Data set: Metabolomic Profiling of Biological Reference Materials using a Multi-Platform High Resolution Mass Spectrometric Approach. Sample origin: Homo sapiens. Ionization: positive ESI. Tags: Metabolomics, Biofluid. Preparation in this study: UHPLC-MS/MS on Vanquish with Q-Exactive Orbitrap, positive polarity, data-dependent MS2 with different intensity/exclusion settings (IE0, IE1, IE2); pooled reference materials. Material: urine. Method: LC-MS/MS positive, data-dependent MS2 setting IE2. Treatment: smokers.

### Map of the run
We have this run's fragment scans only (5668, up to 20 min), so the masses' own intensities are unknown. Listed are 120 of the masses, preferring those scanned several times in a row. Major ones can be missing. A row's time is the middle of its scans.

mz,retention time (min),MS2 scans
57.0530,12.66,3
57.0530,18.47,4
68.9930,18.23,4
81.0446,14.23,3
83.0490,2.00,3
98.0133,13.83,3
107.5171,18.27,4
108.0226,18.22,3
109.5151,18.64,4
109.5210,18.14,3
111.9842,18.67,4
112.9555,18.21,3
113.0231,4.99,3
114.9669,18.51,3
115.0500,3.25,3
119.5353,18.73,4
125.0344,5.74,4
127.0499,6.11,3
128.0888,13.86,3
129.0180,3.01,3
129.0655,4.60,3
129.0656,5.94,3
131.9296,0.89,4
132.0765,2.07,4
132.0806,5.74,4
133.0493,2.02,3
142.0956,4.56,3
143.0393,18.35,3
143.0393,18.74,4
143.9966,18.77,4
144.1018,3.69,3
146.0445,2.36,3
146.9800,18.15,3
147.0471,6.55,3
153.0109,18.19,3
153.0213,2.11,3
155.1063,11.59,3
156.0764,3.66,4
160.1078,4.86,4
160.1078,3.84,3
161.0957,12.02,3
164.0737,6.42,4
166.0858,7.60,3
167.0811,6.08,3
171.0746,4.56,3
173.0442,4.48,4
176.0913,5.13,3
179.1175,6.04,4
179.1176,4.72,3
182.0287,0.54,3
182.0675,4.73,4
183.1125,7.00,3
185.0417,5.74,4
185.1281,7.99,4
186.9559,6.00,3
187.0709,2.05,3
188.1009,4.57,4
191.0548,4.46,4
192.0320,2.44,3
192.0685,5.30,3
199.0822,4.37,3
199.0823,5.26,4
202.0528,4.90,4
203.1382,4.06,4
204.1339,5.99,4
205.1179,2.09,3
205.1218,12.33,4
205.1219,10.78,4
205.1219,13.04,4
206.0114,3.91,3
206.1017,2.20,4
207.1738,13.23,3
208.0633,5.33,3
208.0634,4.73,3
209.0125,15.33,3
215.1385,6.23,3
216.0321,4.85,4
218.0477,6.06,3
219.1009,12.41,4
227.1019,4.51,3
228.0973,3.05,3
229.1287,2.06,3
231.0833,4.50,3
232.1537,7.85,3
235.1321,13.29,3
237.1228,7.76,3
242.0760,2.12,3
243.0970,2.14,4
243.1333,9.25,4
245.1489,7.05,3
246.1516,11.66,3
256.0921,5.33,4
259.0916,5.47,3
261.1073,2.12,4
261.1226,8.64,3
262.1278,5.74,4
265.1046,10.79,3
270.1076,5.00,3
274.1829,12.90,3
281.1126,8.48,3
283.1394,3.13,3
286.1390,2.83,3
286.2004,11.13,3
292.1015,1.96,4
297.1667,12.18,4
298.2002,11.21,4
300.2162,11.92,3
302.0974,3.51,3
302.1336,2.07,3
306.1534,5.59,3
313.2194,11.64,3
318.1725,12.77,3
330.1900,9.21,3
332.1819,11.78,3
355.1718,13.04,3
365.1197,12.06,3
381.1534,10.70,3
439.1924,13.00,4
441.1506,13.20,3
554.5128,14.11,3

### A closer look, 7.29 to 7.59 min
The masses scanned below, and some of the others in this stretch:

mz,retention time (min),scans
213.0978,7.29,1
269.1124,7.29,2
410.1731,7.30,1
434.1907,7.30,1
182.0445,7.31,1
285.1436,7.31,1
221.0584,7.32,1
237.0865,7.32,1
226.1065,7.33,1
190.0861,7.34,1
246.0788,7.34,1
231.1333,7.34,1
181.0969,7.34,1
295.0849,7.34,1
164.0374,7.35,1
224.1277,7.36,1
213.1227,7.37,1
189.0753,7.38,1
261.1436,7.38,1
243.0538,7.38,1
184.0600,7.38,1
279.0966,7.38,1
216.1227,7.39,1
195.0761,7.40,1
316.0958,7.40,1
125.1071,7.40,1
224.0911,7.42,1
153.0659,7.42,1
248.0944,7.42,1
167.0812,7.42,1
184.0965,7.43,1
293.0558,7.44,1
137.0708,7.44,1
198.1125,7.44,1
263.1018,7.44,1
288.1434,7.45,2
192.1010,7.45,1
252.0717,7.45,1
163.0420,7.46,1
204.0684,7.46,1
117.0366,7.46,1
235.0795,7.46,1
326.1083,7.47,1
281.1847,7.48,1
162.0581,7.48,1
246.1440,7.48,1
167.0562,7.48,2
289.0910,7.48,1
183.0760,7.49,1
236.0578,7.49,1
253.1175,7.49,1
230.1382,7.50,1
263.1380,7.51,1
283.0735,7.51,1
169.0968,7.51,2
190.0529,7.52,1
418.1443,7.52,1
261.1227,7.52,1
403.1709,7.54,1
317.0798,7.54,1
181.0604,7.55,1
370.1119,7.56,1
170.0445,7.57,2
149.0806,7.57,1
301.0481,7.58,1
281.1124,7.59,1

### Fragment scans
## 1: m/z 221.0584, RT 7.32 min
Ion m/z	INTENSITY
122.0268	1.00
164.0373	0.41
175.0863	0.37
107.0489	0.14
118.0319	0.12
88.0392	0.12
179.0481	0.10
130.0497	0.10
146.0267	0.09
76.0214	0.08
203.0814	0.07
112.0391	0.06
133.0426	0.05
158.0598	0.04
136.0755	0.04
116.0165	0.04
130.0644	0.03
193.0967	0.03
Composition C7H13N2O4S+; not identified further. Confidence 1.00. Class: Carboxylic acids and derivatives.
Peak assignments:
179.0481: C5H11N2O3S+ (loss of C2H2O)
164.0373: C5H10NO3S+ (loss of C2H3NO)
146.0267: C5H8NO2S+ (loss of C2H5NO2)
133.0426: C4H9N2OS+ (loss of C3H4O3)
130.0497: C5H8NO3+ (loss of C2H5NOS)
122.0268: C3H8NO2S+ (loss of C4H5NO2)
118.0319: C4H8NOS+
112.0391: C5H6NO2+
107.0489: C7H7O+
88.0392: C3H6NO2+
76.0214: C2H6NS+

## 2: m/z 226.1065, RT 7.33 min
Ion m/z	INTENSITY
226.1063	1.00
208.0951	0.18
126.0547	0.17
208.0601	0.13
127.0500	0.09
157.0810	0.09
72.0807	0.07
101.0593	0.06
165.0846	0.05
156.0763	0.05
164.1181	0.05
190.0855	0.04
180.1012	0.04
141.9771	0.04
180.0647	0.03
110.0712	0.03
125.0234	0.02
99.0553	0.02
C11H16NO4+; most likely C11H15NO4 as [M+H]+. No structure assigned.

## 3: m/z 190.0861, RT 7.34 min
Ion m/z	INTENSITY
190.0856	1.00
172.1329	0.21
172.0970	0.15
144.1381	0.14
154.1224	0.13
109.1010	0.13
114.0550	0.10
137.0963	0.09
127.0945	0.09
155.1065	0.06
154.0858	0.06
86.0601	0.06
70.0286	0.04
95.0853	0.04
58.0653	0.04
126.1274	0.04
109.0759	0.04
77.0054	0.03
Best ion formula, uncertain: C11H12NO2+. May be an in-source fragment.

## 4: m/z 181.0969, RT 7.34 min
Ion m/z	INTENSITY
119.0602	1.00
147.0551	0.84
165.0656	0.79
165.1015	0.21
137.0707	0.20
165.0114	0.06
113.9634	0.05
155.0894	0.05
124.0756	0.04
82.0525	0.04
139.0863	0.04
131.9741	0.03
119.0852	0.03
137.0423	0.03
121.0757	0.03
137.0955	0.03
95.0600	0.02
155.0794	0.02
Best ion formula, uncertain: C9H13N2O2+. A better scan would help confirm this. Confidence 0.74.
Peak assignments:
165.0656: C8H9N2O2+ (loss of CH4)
147.0551: C8H7N2O+
139.0863: C7H11N2O+ (loss of C2H2O)
137.0707: C7H9N2O+ (loss of C2H4O)
124.0756: C7H10NO+ (loss of C2H3NO)
119.0602: C7H7N2+ (loss of C2H6O2)

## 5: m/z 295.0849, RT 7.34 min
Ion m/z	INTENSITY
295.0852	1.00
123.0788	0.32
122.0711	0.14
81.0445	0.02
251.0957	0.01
C12H15N4O3S+; most likely C12H14N4O3S as [M+H]+. No structure assigned. Confidence 0.73.
Peak assignments:
295.0852: precursor
123.0788: C6H9N3+•
122.0711: C6H8N3+
81.0445: C4H5N2+
Candidates for C12H14N4O3S [M+H]+, with the chance of each:
Cc1ncc(Cn2c(C)c(CC(=O)O)sc2=O)c(N)n1 (in silico), p=0.14
Cc1ncc(C[n+]2csc(C(O)C(=O)[O-])c2C)c(N)n1 (in silico), p=0.03
none of these, p=0.83

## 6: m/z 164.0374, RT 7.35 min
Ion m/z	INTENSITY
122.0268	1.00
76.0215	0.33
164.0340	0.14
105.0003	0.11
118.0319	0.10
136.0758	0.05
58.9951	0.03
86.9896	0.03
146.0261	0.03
[M+H]+, C5H9NO3S, CC(O)=NC(CS)C(=O)O, N-acetyl-l-cysteine [level 2]. Class: Organic acids and derivatives / Carboxylic acids and derivatives.
Peak assignments:
146.0261: C5H8NO2S+ (loss of H2O)
122.0268: C3H8NO2S+ (loss of C2H2O)
118.0319: C4H8NOS+ (loss of CH2O2)
105.0003: C3H5O2S+ (loss of C2H5NO)
86.9896: C3H3OS+ (loss of C2H7NO2)
76.0215: C2H6NS+ (loss of C3H4O3)
58.9951: C2H3S+

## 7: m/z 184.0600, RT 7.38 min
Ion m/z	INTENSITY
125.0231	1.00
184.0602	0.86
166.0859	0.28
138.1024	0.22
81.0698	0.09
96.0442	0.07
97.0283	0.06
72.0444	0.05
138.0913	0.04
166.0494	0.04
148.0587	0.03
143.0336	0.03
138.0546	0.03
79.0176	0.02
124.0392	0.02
Composition C8H10NO4+; not identified further. Confidence 1.00. Class: Furans.
Peak assignments:
184.0602: precursor
125.0231: C6H5O3+ (loss of C2H5NO)
97.0283: C5H5O2+ (loss of C3H5NO2)
96.0442: C5H6NO+ (loss of C3H4O3)
81.0698: C6H9+
72.0444: C3H6NO+

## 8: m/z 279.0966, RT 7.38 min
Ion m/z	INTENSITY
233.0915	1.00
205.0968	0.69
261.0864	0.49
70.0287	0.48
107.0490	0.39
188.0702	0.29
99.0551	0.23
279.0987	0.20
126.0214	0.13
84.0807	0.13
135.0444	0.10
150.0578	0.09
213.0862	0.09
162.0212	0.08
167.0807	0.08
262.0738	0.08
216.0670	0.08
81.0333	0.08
C13H15N2O5+; most likely C13H14N2O5 as [M+H]+. No structure assigned. Confidence 0.84. Class: Carboxylic acids and derivatives. A better scan would help confirm this.
Peak assignments:
279.0987: precursor
261.0864: C13H13N2O4+ (loss of H2O)
233.0915: C12H13N2O3+ (loss of CH2O2)
213.0862: C9H13N2O4+ (loss of C4H2O)
205.0968: C11H13N2O2+ (loss of C2H2O3)
188.0702: C11H10NO2+ (loss of C2H5NO3)
167.0807: C8H11N2O2+
135.0444: C8H7O2+
107.0490: C7H7O+
99.0551: C4H7N2O+
84.0807: C5H10N+
81.0333: C5H5O+
70.0287: C3H4NO+
Candidates for C13H14N2O5 [M+H]+, with the chance of each:
O=C(O)CC1NC(=O)C(Cc2ccc(O)cc2)NC1=O (in silico), p=0.15
none of these, p=0.85

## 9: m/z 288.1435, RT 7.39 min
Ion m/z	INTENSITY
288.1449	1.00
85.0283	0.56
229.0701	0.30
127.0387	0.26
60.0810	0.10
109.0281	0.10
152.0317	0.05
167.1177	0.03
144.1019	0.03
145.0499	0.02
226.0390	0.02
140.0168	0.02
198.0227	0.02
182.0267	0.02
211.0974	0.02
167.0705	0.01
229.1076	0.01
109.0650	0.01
Composition C13H22NO6+; not identified further. Confidence 1.00. Class: Fatty Acyls.
Peak assignments:
288.1449: precursor
229.0701: C10H13O6+ (loss of C3H9N)
144.1019: C7H14NO2+
127.0387: C6H7O3+
109.0281: C6H5O2+
85.0283: C4H5O2+
60.0810: C3H10N+

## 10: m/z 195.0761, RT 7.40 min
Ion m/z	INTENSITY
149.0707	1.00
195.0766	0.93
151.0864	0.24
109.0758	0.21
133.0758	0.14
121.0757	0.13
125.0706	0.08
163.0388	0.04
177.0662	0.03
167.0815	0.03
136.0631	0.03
Composition C9H11N2O3+; not identified further. Confidence 1.00.
Peak assignments:
195.0766: precursor
151.0864: C8H11N2O+ (loss of CO2)
149.0707: C8H9N2O+ (loss of CH2O2)
133.0758: C8H9N2+ (loss of CH2O3)
125.0706: C6H9N2O+ (loss of C3H2O2)
121.0757: C7H9N2+ (loss of C2H2O3)
109.0758: C6H9N2+ (loss of C3H2O3)

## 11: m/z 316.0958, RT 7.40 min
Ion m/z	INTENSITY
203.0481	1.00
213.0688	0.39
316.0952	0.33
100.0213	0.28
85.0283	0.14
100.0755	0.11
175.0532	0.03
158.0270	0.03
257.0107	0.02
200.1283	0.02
C12H18N3O5S+; most likely C12H17N3O5S as [M+H]+. No structure assigned. Confidence 0.93. Class: Carboxylic acids and derivatives.
Peak assignments:
316.0952: precursor
213.0688: C9H13N2O2S+
203.0481: C7H11N2O3S+
100.0755: C5H10NO+
100.0213: C4H6NS+
85.0283: C4H5O2+

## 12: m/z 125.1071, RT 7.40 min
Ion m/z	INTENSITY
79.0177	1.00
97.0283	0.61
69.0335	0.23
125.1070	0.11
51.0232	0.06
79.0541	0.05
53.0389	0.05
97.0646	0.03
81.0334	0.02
Composition C7H13N2+; not identified further. Another ion of the same compound would help confirm this. Some main peaks are unassigned, so the spectrum may be mixed.

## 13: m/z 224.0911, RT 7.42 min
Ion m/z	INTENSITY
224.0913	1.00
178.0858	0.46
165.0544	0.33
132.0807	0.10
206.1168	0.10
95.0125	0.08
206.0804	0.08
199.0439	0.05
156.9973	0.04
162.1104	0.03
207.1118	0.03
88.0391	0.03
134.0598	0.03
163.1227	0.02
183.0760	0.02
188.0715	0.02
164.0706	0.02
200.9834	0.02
C11H14NO4+; most likely C11H13NO4 as [M+H]+. No structure assigned. Confidence 0.93.
Peak assignments:
224.0913: precursor
206.0804: C11H12NO3+ (loss of H2O)
178.0858: C10H12NO2+ (loss of CH2O2)
165.0544: C9H9O3+ (loss of C2H5NO)
164.0706: C9H10NO2+ (loss of C2H4O2)
134.0598: C8H8NO+ (loss of C3H6O3)
132.0807: C9H10N+ (loss of C2H4O4)
95.0125: C5H3O2+
88.0391: C3H6NO2+

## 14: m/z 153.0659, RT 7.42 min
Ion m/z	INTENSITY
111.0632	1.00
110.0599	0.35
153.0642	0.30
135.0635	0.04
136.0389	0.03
Mass differences fit HNCO to 110.0599. By mass alone: 110.0599 C6H8NO+. No formula scored well. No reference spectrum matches.

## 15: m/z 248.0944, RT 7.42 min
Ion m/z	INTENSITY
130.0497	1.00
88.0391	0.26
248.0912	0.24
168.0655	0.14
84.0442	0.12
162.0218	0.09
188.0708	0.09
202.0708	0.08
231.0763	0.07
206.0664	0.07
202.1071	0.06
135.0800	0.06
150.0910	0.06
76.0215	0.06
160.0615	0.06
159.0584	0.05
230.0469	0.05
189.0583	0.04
C10H18NO4S+; most likely C10H17NO4S as [M+H]+. No structure assigned. Confidence 0.77. Class: Carboxylic acids and derivatives.
Peak assignments:
202.1071: C9H16NO4+ (loss of CH2S)
189.0583: C8H13O3S+ (loss of C2H5NO)
168.0655: C8H10NO3+
162.0218: C5H8NO3S+ (loss of C5H10O)
150.0910: C9H12NO+
135.0800: C9H11O+
130.0497: C5H8NO3+
88.0391: C3H6NO2+
84.0442: C4H6NO+
76.0215: C2H6NS+

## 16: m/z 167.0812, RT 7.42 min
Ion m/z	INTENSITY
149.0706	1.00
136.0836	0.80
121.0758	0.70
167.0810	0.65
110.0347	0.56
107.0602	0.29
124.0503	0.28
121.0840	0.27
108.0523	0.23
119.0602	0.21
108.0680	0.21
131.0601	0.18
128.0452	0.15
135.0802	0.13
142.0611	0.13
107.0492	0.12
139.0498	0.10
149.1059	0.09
C8H11N2O2+; most likely C8H10N2O2 as [M+H]+. No structure assigned. Confidence 0.90.
Peak assignments:
167.0810: precursor
149.0706: C8H9N2O+ (loss of H2O)
139.0498: C6H7N2O2+ (loss of C2H4)
131.0601: C8H7N2+ (loss of 2 H2O)
121.0758: C7H9N2+ (loss of CH2O2)
119.0602: C7H7N2+ (loss of CH4O2)
108.0680: C6H8N2+•
107.0602: C6H7N2+ (loss of C2H4O2)
107.0492: C7H7O+ (loss of CH4N2O)
Candidates for C8H10N2O2 [M+H]+, with the chance of each:
5,7,8,9-tetrahydrooxepino[3,4-b]pyrazin-8-ol, OC1COCc2nccnc2C1, p=0.15
[(7S)-7,8-dihydro-5H-pyrano[3,4-b]pyrazin-7-yl]methanol, OCC1Cc2nccnc2CO1, p=0.05
none of these, p=0.80

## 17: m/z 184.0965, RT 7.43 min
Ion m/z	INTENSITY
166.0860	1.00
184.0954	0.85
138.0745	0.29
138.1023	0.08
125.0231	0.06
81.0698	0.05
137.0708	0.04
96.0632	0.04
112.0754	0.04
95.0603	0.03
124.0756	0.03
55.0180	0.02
C9H14NO3+; most likely C9H13NO3 as [M+H]+. No structure assigned. Confidence 0.93.
Peak assignments:
184.0954: precursor
166.0860: C9H12NO2+ (loss of H2O)
125.0231: C6H5O3+ (loss of C3H9N)
81.0698: C6H9+
Candidates for C9H13NO3 [M+H]+, with the chance of each:
Epinephrine, CNCC(O)c1ccc(O)c(O)c1, p=0.19
3-hydroxy-2-(1-hydroxypropyl)-1-methylpyridin-4-one, CCC(O)c1c(O)c(=O)ccn1C, p=0.03
none of these, p=0.78

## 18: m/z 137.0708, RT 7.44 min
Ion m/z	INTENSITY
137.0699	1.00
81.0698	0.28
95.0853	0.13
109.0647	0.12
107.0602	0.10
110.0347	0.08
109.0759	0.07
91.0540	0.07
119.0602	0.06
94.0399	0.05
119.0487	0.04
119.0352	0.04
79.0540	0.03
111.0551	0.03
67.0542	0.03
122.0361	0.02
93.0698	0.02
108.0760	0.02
Composition C7H9N2O+; not identified further. Confidence 0.95.
Peak assignments:
137.0699: precursor
119.0602: C7H7N2+ (loss of H2O)
111.0551: C5H7N2O+ (loss of C2H2)
109.0759: C6H9N2+ (loss of CO)
107.0602: C6H7N2+ (loss of CH2O)
81.0698: C6H9+ (loss of CN2O)
79.0540: C6H7+ (loss of CH2N2O)
67.0542: C5H7+ (loss of C2H2N2O)

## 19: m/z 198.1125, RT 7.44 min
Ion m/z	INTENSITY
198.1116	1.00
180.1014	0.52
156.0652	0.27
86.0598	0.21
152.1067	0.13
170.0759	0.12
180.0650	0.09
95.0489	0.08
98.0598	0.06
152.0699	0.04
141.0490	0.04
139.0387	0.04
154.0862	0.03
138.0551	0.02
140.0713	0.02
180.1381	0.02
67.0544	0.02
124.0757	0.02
Composition C10H16NO3+; not identified further. Confidence 0.98.
Peak assignments:
198.1116: precursor
180.1014: C10H14NO2+ (loss of H2O)
156.0652: C7H10NO3+ (loss of C3H6)
154.0862: C8H12NO2+ (loss of C2H4O)
152.1067: C9H14NO+ (loss of CH2O2)
152.0699: C8H10NO2+ (loss of C2H6O)
140.0713: C7H10NO2+ (loss of C3H6O)
139.0387: C7H7O3+ (loss of C3H9N)
138.0551: C7H8NO2+ (loss of C3H8O)
98.0598: C5H8NO+
95.0489: C6H7O+
86.0598: C4H8NO+
67.0544: C5H7+

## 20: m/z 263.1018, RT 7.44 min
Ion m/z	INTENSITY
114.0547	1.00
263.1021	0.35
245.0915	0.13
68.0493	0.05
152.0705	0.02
C13H15N2O4+; most likely C13H14N2O4 as [M+H]+. No structure assigned. Confidence 0.88.
Peak assignments:
263.1021: precursor
245.0915: C13H13N2O3+ (loss of H2O)
114.0547: C5H8NO2+
68.0493: C4H6N+

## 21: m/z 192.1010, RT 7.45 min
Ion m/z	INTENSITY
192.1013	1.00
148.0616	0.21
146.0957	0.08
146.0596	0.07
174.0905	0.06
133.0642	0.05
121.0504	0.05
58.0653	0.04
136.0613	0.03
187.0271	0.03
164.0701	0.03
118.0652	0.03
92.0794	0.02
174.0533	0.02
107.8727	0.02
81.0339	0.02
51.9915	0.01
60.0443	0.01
Best ion formula, uncertain: C11H14NO2+. A better scan would help confirm this.

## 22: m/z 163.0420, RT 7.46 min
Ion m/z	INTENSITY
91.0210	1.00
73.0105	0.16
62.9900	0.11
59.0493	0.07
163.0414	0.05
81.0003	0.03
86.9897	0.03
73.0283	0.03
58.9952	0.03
Composition C6H11O3S+; not identified further. Confidence 1.00.
Peak assignments:
163.0414: precursor
91.0210: C3H7OS+ (loss of C3H4O2)
73.0105: C3H5S+ (loss of C3H6O3)
62.9900: CH3OS+
59.0493: C3H7O+

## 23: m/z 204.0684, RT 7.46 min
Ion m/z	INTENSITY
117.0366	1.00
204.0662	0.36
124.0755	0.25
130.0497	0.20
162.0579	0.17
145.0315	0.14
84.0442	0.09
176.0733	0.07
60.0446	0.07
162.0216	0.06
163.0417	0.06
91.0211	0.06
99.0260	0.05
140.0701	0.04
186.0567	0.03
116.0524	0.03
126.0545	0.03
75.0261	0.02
Composition C8H14NO3S+; not identified further. Confidence 0.99.
Peak assignments:
204.0662: precursor
176.0733: C7H14NO2S+ (loss of CO)
163.0417: C6H11O3S+ (loss of C2H3N)
162.0579: C6H12NO2S+ (loss of C2H2O)
162.0216: C5H8NO3S+ (loss of C3H6)
145.0315: C6H9O2S+ (loss of C2H5NO)
130.0497: C5H8NO3+ (loss of C3H6S)
124.0755: C7H10NO+ (loss of CH4O2S)
117.0366: C5H9OS+ (loss of C3H5NO2)
99.0260: C5H7S+
91.0211: C3H7OS+
84.0442: C4H6NO+
60.0446: C2H6NO+

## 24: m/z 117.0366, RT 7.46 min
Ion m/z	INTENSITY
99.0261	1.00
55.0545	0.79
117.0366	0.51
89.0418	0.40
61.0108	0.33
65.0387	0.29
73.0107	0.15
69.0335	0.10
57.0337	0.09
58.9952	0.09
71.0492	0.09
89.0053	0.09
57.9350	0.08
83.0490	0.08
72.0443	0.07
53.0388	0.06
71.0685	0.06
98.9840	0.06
Composition C5H9OS+; not identified further. May be an in-source fragment. Confidence 1.00.
Peak assignments:
117.0366: precursor
99.0261: C5H7S+ (loss of H2O)
89.0418: C4H9S+ (loss of CO)
89.0053: C3H5OS+ (loss of C2H4)
83.0490: C5H7O+ (loss of H2S)
73.0107: C3H5S+ (loss of C2H4O)
71.0492: C4H7O+ (loss of CH2S)
69.0335: C4H5O+ (loss of CH4S)
65.0387: C5H5+
61.0108: C2H5S+ (loss of C3H4O)
58.9952: C2H3S+ (loss of C3H6O)
57.0337: C3H5O+ (loss of C2H4S)
55.0545: C4H7+ (loss of CH2OS)
53.0388: C4H5+ (loss of CH4OS)

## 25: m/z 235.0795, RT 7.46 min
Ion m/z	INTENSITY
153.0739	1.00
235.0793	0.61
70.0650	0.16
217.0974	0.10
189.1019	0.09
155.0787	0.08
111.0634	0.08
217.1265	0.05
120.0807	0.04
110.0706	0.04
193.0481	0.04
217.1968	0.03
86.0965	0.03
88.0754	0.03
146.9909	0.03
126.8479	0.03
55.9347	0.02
C8H12N4NaO3+; most likely C8H12N4O3 as [M+Na]+. No structure assigned. Another ion of the same compound would help confirm this. Confidence 0.86.
Peak assignments:
235.0793: precursor
153.0739: C4H10N4NaO+ (loss of C4H2O2)
70.0650: C4H8N+

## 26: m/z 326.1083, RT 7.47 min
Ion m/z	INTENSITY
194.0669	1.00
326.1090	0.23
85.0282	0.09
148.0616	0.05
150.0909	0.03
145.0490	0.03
Mass differences fit C5H8O4 to 194.0669. By mass alone: 85.0282 C4H5O2+. Tentative formulas, best first: C12H24NO5S2+, score 0.27. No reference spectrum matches.

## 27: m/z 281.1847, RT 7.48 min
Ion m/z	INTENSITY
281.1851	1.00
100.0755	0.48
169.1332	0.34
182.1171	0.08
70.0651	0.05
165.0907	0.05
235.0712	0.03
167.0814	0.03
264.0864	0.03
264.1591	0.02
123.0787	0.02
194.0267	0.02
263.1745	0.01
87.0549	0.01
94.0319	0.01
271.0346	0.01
Composition C15H25N2O3+; not identified further. Confidence 0.99.
Peak assignments:
281.1851: precursor
264.1591: C15H22NO3+ (loss of NH3)
182.1171: C10H16NO2+ (loss of C5H9NO)
169.1332: C9H17N2O+
167.0814: C8H11N2O2+
165.0907: C10H13O2+
100.0755: C5H10NO+
70.0651: C4H8N+
Candidates for C15H24N2O3 [M+H]+, with the chance of each:
CC(=O)NCCCN1CCCC1CC(O)c1ccco1, p=0.43
none of these, p=0.57

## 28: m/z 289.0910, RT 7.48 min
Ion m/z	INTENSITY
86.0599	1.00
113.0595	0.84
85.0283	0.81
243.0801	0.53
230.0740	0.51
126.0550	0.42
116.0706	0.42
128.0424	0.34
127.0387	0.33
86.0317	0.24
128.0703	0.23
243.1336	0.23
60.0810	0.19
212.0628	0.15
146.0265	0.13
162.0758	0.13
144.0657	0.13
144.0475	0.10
Best ion formula, uncertain: C12H17O8+. Another ion of the same compound would help confirm this.

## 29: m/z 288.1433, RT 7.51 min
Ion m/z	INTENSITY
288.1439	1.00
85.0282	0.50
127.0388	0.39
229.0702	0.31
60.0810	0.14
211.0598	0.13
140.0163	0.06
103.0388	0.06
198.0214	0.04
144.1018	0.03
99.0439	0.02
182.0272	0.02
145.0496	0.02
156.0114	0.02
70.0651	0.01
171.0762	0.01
Composition C13H22NO6+; not identified further. Confidence 1.00. Class: Fatty Acyls.
Peak assignments:
288.1439: precursor
229.0702: C10H13O6+ (loss of C3H9N)
211.0598: C10H11O5+
145.0496: C6H9O4+
144.1018: C7H14NO2+
127.0388: C6H7O3+
103.0388: C4H7O3+
99.0439: C5H7O2+
85.0282: C4H5O2+
60.0810: C3H10N+

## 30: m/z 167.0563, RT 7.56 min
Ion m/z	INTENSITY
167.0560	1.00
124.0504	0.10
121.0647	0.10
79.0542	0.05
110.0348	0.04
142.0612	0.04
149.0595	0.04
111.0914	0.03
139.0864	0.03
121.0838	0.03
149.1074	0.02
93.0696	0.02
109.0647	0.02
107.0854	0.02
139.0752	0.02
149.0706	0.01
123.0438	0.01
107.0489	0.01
C6H7N4O2+; most likely C6H6N4O2 as [M+H]+. No structure assigned.

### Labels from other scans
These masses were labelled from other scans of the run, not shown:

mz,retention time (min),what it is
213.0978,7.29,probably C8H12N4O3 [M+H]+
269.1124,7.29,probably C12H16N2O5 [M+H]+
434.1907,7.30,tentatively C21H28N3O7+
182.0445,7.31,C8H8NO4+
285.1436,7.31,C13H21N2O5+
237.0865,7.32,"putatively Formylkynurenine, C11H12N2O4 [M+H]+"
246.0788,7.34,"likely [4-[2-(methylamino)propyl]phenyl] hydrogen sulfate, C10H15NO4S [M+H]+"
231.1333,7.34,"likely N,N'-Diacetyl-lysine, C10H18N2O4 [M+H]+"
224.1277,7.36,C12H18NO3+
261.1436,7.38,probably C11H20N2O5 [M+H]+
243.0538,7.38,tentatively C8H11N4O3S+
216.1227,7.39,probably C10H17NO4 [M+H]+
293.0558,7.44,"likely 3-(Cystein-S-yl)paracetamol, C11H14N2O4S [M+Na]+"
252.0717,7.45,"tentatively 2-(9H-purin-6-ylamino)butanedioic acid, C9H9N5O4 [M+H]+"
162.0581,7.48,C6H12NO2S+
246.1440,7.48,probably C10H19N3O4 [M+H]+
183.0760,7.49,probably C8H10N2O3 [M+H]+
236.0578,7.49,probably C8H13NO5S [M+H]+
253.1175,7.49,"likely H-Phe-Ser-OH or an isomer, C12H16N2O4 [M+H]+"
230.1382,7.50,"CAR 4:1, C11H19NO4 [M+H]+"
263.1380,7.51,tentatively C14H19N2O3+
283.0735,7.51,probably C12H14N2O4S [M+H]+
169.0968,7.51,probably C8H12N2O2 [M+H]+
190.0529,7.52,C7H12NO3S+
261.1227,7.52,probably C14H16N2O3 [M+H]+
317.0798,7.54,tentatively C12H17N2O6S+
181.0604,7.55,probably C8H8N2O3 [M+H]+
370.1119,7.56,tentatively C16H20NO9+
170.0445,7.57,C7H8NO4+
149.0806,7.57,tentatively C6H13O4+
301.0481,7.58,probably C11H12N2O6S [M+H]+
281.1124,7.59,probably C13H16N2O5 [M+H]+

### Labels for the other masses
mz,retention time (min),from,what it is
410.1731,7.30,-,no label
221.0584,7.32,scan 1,C7H13N2O4S+
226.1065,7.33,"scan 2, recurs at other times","probably C11H15NO4 [M+H]+ (perhaps background, or a peak's tail)"
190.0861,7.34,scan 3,tentatively C11H12NO2+
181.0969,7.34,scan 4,tentatively C9H13N2O2+
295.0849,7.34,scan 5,probably C12H14N4O3S [M+H]+
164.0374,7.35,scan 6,"putatively N-acetyl-l-cysteine, C5H9NO3S [M+H]+"
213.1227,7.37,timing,"probably [M+H-H2O]+ of the molecule that gives 231.1333 (likely N,N'-Diacetyl-lysine)"
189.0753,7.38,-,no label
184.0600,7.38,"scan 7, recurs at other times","C8H10NO4+ (perhaps background, or a peak's tail)"
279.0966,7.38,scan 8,probably C13H14N2O5 [M+H]+
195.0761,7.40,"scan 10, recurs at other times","C9H11N2O3+ (perhaps background, or a peak's tail)"
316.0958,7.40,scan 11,probably C12H17N3O5S [M+H]+
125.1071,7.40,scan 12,probably C7H13N2+ (the spectrum may be mixed)
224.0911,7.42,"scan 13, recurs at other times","probably C11H13NO4 [M+H]+ (perhaps background, or a peak's tail)"
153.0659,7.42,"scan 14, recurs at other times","no label (perhaps background, or a peak's tail)"
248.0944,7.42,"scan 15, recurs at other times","probably C10H17NO4S [M+H]+ (perhaps background, or a peak's tail)"
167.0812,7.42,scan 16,probably C8H10N2O2 [M+H]+
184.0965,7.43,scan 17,probably C9H13NO3 [M+H]+
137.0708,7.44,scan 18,C7H9N2O+
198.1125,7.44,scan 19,C10H16NO3+
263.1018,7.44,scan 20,probably C13H14N2O4 [M+H]+
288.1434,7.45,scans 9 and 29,C13H22NO6+
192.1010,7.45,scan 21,tentatively C11H14NO2+
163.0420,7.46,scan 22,C6H11O3S+
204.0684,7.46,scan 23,C8H14NO3S+
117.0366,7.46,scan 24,C5H9OS+
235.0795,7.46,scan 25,probably C8H12N4O3 [M+Na]+
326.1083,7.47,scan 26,no label
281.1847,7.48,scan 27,C15H25N2O3+
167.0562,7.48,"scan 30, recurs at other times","probably C6H6N4O2 [M+H]+ (perhaps background, or a peak's tail)"
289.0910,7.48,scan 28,tentatively C12H17O8+
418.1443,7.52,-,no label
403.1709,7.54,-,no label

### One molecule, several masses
- At 7.34 min, 2 masses probably come from one molecule, likely N,N'-Diacetyl-lysine (C10H18N2O4): 231.1333 [M+H]+ and 213.1227 [M+H-H2O]+.